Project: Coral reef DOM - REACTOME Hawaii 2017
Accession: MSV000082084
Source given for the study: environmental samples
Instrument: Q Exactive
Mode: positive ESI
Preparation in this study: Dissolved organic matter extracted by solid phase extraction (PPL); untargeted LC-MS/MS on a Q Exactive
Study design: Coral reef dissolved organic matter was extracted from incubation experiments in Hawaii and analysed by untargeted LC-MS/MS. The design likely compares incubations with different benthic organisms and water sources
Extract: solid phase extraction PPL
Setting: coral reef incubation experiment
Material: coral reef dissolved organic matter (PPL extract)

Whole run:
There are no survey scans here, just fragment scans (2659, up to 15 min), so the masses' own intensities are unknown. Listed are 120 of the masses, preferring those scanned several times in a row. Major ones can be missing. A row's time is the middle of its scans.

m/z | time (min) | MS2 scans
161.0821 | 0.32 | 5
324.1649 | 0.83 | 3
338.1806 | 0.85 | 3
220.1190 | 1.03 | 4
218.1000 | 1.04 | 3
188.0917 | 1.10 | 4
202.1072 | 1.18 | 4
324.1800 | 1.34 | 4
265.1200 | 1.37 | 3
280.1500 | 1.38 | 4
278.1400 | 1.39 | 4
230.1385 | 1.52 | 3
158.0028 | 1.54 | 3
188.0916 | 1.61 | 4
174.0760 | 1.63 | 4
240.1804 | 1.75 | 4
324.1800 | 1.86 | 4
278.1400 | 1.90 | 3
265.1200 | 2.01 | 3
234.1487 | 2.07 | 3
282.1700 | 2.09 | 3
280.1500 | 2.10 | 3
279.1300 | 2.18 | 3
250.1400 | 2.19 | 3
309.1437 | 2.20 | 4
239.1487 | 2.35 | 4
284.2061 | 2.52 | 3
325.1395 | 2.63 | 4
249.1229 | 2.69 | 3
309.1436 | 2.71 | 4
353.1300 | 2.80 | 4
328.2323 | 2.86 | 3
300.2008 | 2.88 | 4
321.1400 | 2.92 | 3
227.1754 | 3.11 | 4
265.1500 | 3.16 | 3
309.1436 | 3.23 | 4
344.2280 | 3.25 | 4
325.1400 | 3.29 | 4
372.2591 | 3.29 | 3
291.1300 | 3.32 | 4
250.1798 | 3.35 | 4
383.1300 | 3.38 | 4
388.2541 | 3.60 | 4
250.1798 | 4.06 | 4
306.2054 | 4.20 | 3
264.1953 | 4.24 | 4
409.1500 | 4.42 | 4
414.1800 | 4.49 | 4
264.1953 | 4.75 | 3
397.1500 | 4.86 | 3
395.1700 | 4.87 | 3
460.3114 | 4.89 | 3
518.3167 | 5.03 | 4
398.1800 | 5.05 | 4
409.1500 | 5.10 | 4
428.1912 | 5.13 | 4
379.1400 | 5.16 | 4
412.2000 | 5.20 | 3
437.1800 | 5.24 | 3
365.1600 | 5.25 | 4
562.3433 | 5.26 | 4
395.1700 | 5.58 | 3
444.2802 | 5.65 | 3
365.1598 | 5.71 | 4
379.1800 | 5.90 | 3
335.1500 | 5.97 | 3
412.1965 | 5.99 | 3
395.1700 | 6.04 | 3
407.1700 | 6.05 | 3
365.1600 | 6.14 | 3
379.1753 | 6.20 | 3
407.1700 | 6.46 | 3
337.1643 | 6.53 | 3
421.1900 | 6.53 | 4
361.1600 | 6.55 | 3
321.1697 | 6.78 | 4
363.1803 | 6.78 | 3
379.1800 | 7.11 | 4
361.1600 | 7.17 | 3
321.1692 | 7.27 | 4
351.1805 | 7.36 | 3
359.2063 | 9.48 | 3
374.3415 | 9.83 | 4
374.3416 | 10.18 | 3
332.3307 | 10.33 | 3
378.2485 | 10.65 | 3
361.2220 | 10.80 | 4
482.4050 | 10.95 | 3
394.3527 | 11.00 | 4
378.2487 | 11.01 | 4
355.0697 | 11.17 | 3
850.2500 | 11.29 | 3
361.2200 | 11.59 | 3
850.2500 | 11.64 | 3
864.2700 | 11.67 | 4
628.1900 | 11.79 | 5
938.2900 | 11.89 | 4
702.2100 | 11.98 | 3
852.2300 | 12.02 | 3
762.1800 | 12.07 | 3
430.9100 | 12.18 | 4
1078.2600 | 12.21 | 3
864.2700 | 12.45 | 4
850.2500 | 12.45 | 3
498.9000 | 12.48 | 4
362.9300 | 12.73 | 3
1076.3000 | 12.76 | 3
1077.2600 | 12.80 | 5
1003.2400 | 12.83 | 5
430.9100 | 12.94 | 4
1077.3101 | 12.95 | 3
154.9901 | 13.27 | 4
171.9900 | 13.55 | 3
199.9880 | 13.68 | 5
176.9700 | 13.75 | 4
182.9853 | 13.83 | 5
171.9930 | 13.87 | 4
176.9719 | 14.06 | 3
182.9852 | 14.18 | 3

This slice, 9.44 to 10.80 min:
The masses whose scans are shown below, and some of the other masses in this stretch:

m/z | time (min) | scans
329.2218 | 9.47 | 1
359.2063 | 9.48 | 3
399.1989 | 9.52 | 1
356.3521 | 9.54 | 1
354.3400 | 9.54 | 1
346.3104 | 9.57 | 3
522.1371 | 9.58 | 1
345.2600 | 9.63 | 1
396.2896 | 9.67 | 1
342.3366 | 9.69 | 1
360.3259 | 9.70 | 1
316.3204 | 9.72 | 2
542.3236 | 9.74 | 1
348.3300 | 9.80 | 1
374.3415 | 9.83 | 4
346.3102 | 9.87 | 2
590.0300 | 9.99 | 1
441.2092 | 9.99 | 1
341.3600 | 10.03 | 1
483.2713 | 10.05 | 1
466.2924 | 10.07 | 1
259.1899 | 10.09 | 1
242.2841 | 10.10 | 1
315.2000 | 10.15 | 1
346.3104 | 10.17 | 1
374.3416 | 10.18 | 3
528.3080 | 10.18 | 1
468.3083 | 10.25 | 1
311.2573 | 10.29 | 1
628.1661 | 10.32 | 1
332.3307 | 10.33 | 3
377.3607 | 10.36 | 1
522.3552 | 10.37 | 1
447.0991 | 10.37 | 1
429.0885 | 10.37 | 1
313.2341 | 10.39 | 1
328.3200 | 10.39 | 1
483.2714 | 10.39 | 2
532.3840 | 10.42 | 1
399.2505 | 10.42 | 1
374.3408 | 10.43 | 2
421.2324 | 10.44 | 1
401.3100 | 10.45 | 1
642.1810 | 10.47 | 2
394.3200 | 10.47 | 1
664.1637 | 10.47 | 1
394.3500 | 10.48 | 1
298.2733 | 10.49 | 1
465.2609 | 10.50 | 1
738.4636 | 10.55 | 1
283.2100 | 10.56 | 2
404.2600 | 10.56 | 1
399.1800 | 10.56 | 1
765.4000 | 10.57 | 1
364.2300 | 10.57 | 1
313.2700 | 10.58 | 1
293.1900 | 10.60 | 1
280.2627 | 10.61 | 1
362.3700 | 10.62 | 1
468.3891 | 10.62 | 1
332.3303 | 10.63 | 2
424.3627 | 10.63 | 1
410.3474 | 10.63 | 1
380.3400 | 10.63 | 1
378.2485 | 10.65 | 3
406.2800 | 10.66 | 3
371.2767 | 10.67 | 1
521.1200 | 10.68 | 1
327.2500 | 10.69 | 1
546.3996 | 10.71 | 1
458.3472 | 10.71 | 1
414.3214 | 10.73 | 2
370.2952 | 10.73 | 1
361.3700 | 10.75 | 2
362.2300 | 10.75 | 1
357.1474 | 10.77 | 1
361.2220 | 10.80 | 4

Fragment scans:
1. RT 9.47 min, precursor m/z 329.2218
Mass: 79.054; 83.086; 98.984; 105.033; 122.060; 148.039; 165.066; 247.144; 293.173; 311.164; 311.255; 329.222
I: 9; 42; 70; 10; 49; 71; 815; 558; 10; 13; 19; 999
Low-mass fragments fit 122.060 C7H8NO+, 83.086 C6H11+. No confident formula. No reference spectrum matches.

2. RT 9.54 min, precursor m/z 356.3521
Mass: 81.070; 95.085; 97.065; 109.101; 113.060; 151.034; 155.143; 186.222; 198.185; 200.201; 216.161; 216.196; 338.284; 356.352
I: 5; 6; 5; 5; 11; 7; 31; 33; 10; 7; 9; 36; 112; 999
Low-mass fragments fit 155.143 C10H19O+, 95.085 C7H11+. No confident formula. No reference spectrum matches.

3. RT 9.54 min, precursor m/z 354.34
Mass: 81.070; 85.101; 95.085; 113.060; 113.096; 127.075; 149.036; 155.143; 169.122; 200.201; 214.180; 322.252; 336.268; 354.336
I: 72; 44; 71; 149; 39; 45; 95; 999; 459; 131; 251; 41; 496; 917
Low-mass fragments fit 95.085 C7H11+, 81.070 C6H9+. No confident formula. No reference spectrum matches.

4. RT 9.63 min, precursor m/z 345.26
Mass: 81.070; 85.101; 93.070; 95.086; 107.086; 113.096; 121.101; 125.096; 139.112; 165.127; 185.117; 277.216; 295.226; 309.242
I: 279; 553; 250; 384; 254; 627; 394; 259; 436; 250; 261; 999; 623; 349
Low-mass fragments fit 139.112 C9H15O+, 125.096 C8H13O+, 121.101 C9H13+, 113.096 C7H13O+, 107.086 C8H11+, 95.086 C7H11+, 93.070 C7H9+, 85.101 C6H13+, 81.070 C6H9+. No confident formula. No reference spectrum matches.

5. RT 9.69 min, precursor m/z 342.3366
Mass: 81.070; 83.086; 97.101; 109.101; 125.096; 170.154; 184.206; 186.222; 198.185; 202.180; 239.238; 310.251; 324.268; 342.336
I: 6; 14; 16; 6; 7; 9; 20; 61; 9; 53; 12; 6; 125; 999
Low-mass fragments fit 125.096 C8H13O+, 109.101 C8H13+, 97.101 C7H13+, 83.086 C6H11+, 81.070 C6H9+. No confident formula. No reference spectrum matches.

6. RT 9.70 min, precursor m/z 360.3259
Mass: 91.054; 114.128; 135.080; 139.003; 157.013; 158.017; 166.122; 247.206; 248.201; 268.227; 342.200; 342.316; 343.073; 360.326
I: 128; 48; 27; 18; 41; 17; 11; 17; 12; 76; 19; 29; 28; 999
Low-mass fragments fit 135.080 C9H11O+, 114.128 C7H16N+, 91.054 C7H7+. Possible markers: 91.054 (benzyl or tropylium). No confident formula. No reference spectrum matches.

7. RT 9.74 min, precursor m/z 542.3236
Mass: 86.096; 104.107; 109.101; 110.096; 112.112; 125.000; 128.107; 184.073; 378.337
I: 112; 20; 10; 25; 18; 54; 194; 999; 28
lysophosphatidylcholine; LPC 20:5; C28H48NO7P; [M+H]+.
Peak formulas, by exact mass:
  m/z 184.073 C5H15NO4P+
  m/z 128.107 C7H14NO+
  m/z 125.000 C2H6O4P+
  m/z 86.096 C5H12N+

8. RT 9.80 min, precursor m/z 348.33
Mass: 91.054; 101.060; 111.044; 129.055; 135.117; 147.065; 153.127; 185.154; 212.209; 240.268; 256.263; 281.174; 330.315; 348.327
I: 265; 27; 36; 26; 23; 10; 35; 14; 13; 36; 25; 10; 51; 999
Low-mass fragments fit 135.117 C10H15+, 129.055 C6H9O3+, 111.044 C6H7O2+, 101.060 C5H9O2+, 91.054 C7H7+. Possible markers: 91.054 (benzyl or tropylium). No confident formula. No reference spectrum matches.

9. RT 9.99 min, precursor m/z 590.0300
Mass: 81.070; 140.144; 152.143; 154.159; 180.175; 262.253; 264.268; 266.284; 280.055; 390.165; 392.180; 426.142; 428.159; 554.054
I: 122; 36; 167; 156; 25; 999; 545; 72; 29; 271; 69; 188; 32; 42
Low-mass fragments fit 154.159 C10H20N+, 152.143 C10H18N+, 81.070 C6H9+. No confident formula. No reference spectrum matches.

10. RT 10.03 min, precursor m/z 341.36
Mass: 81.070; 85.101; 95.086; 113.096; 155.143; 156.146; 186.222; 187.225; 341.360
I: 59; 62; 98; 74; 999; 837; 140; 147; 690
Low-mass fragments fit 113.096 C7H13O+, 95.086 C7H11+, 85.101 C6H13+, 81.070 C6H9+. No confident formula. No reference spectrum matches.

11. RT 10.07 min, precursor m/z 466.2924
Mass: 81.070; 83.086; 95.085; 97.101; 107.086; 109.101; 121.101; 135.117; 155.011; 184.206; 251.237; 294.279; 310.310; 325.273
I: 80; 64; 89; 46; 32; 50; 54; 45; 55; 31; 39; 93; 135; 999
LPE 17:1, C22H44NO7P, [M+H]+; lysophosphatidylethanolamine by its class-specific fragments. The chain is known only by its carbons and double bonds.
Peak formulas, by exact mass:
  m/z 325.273 C20H37O3+
  m/z 310.310 C20H40NO+
  m/z 294.279 C19H36NO+
  m/z 155.011 C3H8O5P+
  m/z 135.117 C10H15+
  m/z 121.101 C9H13+
  m/z 109.101 C8H13+
  m/z 97.101 C7H13+
  m/z 95.085 C7H11+
  m/z 83.086 C6H11+
  m/z 81.070 C6H9+

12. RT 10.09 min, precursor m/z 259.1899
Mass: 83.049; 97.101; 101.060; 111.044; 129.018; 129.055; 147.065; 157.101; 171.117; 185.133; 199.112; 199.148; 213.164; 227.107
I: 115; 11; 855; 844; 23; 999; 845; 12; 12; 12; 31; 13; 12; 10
Level 2: dibutyladipate | C14H26O4 | [M+H]+ | CCCCOC(=O)CCCCC(=O)OCCCC. Belongs to Fatty Acyls.
Peak formulas, by exact mass:
  m/z 147.065 C6H11O4+
  m/z 129.055 C6H9O3+
  m/z 111.044 C6H7O2+
  m/z 101.060 C5H9O2+ (piece *C(=O)OCCCC)
  m/z 83.049 C5H7O+

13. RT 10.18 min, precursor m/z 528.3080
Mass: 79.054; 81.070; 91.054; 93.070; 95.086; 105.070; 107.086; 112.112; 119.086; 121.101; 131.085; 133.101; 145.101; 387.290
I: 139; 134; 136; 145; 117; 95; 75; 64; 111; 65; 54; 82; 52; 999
Level 3: LPE 22:5 | C27H46NO7P | [M+H]+.
Peak formulas, by exact mass:
  m/z 387.290 C25H39O3+
  m/z 145.101 C11H13+
  m/z 133.101 C10H13+
  m/z 131.085 C10H11+
  m/z 121.101 C9H13+
  m/z 119.086 C9H11+
  m/z 112.112 C7H14N+
  m/z 107.086 C8H11+
  m/z 105.070 C8H9+
  m/z 95.086 C7H11+
  m/z 93.070 C7H9+
  m/z 91.054 C7H7+
  m/z 81.070 C6H9+
  m/z 79.054 C6H7+

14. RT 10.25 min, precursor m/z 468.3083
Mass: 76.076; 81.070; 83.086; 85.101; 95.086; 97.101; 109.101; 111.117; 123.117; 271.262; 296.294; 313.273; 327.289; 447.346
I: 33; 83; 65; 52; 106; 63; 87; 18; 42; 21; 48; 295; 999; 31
[M+H]+ of LPE 17:0, C22H46NO7P (rule-based lipid annotation).
Peak formulas, by exact mass:
  m/z 327.289 C20H39O3+
  m/z 313.273 C19H37O3+
  m/z 296.294 C19H38NO+
  m/z 123.117 C9H15+
  m/z 109.101 C8H13+
  m/z 97.101 C7H13+
  m/z 95.086 C7H11+
  m/z 85.101 C6H13+
  m/z 83.086 C6H11+
  m/z 81.070 C6H9+

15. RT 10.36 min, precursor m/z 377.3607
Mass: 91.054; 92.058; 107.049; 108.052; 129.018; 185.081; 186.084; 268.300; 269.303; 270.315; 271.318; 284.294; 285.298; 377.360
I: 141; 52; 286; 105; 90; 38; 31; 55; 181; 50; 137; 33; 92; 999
Low-mass fragments fit 107.049 C7H7O+, 91.054 C7H7+. Possible markers: 91.054 (benzyl or tropylium). No confident formula. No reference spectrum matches.

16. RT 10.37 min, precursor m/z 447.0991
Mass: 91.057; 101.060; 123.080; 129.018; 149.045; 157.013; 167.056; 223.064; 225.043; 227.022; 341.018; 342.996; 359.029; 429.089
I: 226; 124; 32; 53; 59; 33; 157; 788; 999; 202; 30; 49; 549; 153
Likely siloxane background ion.

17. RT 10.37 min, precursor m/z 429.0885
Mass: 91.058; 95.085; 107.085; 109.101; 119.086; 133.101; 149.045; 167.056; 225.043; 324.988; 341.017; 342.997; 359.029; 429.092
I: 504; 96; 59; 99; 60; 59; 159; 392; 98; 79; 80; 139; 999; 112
Likely siloxane background ion.

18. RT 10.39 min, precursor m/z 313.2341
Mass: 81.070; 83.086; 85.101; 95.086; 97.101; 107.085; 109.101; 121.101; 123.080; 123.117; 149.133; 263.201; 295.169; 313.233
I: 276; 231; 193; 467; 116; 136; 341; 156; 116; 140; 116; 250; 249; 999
Low-mass fragments fit 109.101 C8H13+, 107.085 C8H11+, 97.101 C7H13+, 95.086 C7H11+, 85.101 C6H13+, 83.086 C6H11+, 81.070 C6H9+. No confident formula. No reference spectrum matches.

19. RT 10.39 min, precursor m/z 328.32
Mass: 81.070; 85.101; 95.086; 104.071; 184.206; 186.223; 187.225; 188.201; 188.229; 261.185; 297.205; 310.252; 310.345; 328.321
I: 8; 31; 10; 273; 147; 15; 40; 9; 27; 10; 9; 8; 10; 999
Low-mass fragments fit 104.071 C4H10NO2+, 85.101 C6H13+. No confident formula. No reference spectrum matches.

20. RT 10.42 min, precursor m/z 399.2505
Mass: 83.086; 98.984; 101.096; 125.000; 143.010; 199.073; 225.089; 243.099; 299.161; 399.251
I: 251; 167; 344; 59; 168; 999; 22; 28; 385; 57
Neutral formula C18H39O7P ([M+H]+); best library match Tri(butoxyethyl)phosphate, SMILES CCCCOCCOP(=O)(OCCOCCCC)OCCOCCCC. Compound class: Organic phosphoric acids and derivatives.
Peak formulas, by exact mass:
  m/z 399.251 C18H40O7P+ (precursor)
  m/z 299.161 C12H28O6P+ (piece *OP(=O)(OCCOCCCC)OCCOCCCC)
  m/z 243.099 C8H20O6P+
  m/z 225.089 C8H18O5P+
  m/z 199.073 C6H16O5P+
  m/z 143.010 C2H8O5P+
  m/z 125.000 C2H6O4P+
  m/z 101.096 C6H13O+ (piece *CCOCCCC)
  m/z 98.984 H4O4P+
  m/z 83.086 C6H11+

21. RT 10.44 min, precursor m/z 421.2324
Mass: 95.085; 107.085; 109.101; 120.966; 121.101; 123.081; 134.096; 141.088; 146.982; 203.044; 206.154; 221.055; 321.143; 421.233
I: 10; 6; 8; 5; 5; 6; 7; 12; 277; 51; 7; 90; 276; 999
Comes out with scan 20, and together they fit one molecule, C18H39O7P, as [M+H]+ there and [M+Na]+ here. [M+Na]+, C18H39O7P, CCCCOCCOP(=O)(OCCOCCCC)OCCOCCCC, Tri(butoxyethyl)phosphate [level 2]. Compound class: Organic acids and derivatives > Organic phosphoric acids and derivatives.
Peak formulas, by exact mass:
  m/z 421.233 C18H39NaO7P+ (precursor)
  m/z 321.143 C12H27NaO6P+
  m/z 221.055 C6H15NaO5P+
  m/z 203.044 C6H13NaO4P+
  m/z 146.982 C2H5NaO4P+
  m/z 141.088 C6H14NaO2+

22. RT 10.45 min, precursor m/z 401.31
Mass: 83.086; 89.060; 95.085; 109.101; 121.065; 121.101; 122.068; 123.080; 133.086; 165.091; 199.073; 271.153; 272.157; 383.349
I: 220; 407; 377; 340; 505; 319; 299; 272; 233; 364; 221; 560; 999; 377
Low-mass fragments fit 133.086 C6H13O3+, 123.080 C8H11O+, 121.101 C9H13+, 121.065 C8H9O+, 109.101 C8H13+, 95.085 C7H11+, 89.060 C4H9O2+, 83.086 C6H11+. Possible markers: 133.086 (polyethylene glycol unit), 89.060 (polyethylene glycol unit). No confident formula. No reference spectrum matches.

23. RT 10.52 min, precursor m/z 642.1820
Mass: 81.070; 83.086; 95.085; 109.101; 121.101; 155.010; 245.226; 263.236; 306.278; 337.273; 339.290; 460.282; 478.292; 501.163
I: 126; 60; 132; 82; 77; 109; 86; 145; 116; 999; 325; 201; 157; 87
Low-mass fragments fit 121.101 C9H13+, 109.101 C8H13+, 95.085 C7H11+, 83.086 C6H11+, 81.070 C6H9+. No confident formula. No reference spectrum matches.

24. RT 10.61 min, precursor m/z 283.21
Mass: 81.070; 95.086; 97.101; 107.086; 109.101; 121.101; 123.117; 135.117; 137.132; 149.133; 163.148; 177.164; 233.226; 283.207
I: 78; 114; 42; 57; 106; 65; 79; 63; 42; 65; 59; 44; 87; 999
Low-mass fragments fit 163.148 C12H19+, 149.133 C11H17+, 137.132 C10H17+, 135.117 C10H15+, 123.117 C9H15+, 121.101 C9H13+, 109.101 C8H13+, 107.086 C8H11+, 97.101 C7H13+, 95.086 C7H11+, 81.070 C6H9+. No confident formula. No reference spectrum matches.

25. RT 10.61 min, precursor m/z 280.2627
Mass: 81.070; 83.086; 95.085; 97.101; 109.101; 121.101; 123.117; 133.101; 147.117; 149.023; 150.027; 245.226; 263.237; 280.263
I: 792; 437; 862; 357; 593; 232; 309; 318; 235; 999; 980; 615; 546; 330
Low-mass fragments fit 123.117 C9H15+, 121.101 C9H13+, 109.101 C8H13+, 97.101 C7H13+, 95.085 C7H11+, 83.086 C6H11+, 81.070 C6H9+. No confident formula. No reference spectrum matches.

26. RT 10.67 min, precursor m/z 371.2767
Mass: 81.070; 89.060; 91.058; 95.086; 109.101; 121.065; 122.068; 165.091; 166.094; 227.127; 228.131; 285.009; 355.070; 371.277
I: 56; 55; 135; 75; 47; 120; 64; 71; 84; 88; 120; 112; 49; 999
Low-mass fragments fit 121.065 C8H9O+, 109.101 C8H13+, 95.086 C7H11+, 89.060 C4H9O2+, 81.070 C6H9+. Possible markers: 89.060 (polyethylene glycol unit). No confident formula. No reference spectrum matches.

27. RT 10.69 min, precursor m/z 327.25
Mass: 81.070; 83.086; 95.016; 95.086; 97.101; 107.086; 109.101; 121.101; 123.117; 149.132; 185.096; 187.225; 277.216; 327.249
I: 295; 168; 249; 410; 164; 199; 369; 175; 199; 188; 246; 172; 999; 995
Low-mass fragments fit 123.117 C9H15+, 121.101 C9H13+, 109.101 C8H13+, 107.086 C8H11+, 97.101 C7H13+, 95.086 C7H11+, 83.086 C6H11+, 81.070 C6H9+. No confident formula. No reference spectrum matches.

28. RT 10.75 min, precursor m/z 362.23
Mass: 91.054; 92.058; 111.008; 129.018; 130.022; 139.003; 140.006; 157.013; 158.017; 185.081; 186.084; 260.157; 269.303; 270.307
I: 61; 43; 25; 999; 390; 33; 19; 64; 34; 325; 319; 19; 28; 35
Low-mass fragments fit 157.013 C6H5O5+, 91.054 C7H7+. No confident formula. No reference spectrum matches.

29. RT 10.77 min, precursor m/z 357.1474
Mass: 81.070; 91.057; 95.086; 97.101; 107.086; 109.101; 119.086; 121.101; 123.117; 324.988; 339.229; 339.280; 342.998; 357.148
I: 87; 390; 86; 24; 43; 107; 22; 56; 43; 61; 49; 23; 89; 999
Low-mass fragments fit 123.117 C9H15+, 121.101 C9H13+, 119.086 C9H11+, 109.101 C8H13+, 107.086 C8H11+, 97.101 C7H13+, 95.086 C7H11+, 81.070 C6H9+. No confident formula. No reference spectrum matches.

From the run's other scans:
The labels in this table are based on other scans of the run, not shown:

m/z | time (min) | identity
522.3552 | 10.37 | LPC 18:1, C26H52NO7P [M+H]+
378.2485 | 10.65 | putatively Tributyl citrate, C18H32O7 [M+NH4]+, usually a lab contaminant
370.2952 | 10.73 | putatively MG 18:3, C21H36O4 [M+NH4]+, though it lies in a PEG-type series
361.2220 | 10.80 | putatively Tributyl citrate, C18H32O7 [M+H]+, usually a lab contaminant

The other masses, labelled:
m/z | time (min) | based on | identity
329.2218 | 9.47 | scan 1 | unknown
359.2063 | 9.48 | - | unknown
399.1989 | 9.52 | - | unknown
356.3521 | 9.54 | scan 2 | unknown
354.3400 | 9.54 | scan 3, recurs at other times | unknown (perhaps background, or a peak's tail)
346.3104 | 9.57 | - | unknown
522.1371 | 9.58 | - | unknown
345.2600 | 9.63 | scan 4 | unknown
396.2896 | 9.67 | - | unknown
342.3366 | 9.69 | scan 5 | unknown
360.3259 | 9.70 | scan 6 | unknown
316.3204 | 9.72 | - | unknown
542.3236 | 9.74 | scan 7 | LPC 20:5, C28H48NO7P [M+H]+
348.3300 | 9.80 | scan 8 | unknown
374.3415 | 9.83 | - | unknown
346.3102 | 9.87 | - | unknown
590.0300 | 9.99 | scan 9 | unknown
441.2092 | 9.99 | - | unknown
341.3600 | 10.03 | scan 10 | unknown
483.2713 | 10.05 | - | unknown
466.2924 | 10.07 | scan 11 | LPE 17:1, C22H44NO7P [M+H]+
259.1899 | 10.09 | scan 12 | putatively dibutyladipate, C14H26O4 [M+H]+, usually a lab contaminant
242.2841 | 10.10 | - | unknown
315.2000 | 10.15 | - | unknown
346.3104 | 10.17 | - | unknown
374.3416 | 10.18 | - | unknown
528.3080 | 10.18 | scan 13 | LPE 22:5, C27H46NO7P [M+H]+
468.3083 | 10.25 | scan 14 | LPE 17:0, C22H46NO7P [M+H]+
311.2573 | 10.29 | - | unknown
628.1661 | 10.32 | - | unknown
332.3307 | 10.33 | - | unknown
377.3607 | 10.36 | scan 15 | unknown
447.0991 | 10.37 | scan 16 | probably a siloxane background ion
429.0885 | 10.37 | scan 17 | probably a siloxane background ion
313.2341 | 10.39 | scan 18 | unknown
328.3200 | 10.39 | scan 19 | unknown
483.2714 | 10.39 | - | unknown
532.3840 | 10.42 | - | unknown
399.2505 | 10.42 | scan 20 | putatively Tri(butoxyethyl)phosphate, C18H39O7P [M+H]+, usually a lab contaminant
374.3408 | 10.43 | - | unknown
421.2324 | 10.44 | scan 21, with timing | probably [M+Na]+ of the molecule that gives 399.2505 (putatively Tri(butoxyethyl)phosphate), usually a lab contaminant
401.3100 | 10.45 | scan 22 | unknown
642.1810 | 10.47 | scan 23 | unknown
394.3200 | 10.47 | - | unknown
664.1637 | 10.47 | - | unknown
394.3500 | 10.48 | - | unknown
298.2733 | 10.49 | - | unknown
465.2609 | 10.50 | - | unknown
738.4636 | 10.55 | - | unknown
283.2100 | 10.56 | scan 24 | unknown
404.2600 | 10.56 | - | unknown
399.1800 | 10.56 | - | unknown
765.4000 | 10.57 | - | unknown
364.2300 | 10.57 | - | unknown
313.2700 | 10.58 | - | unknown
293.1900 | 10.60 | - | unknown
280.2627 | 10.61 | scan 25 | unknown
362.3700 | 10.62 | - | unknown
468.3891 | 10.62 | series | likely a PEG-type polymer or detergent, one of a series 44.026 Da apart in neutral mass
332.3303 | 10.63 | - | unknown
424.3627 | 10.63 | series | likely a PEG-type polymer or detergent, one of a series 44.026 Da apart in neutral mass
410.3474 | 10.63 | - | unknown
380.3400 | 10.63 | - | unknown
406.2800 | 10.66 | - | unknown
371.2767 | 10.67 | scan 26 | unknown
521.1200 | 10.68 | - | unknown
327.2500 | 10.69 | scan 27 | unknown
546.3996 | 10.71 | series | likely a PEG-type polymer or detergent, one of a series 44.026 Da apart in neutral mass
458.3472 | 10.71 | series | likely a PEG-type polymer or detergent, one of a series 44.026 Da apart in neutral mass
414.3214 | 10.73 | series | likely a PEG-type polymer or detergent, one of a series 44.026 Da apart in neutral mass
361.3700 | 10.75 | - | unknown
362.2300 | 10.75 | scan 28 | unknown
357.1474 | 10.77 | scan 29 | unknown

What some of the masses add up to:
- At 10.42 min, 2 masses probably come from one molecule, putatively Tri(butoxyethyl)phosphate (C18H39O7P), usually a lab contaminant: 399.2505 [M+H]+ and 421.2324 [M+Na]+.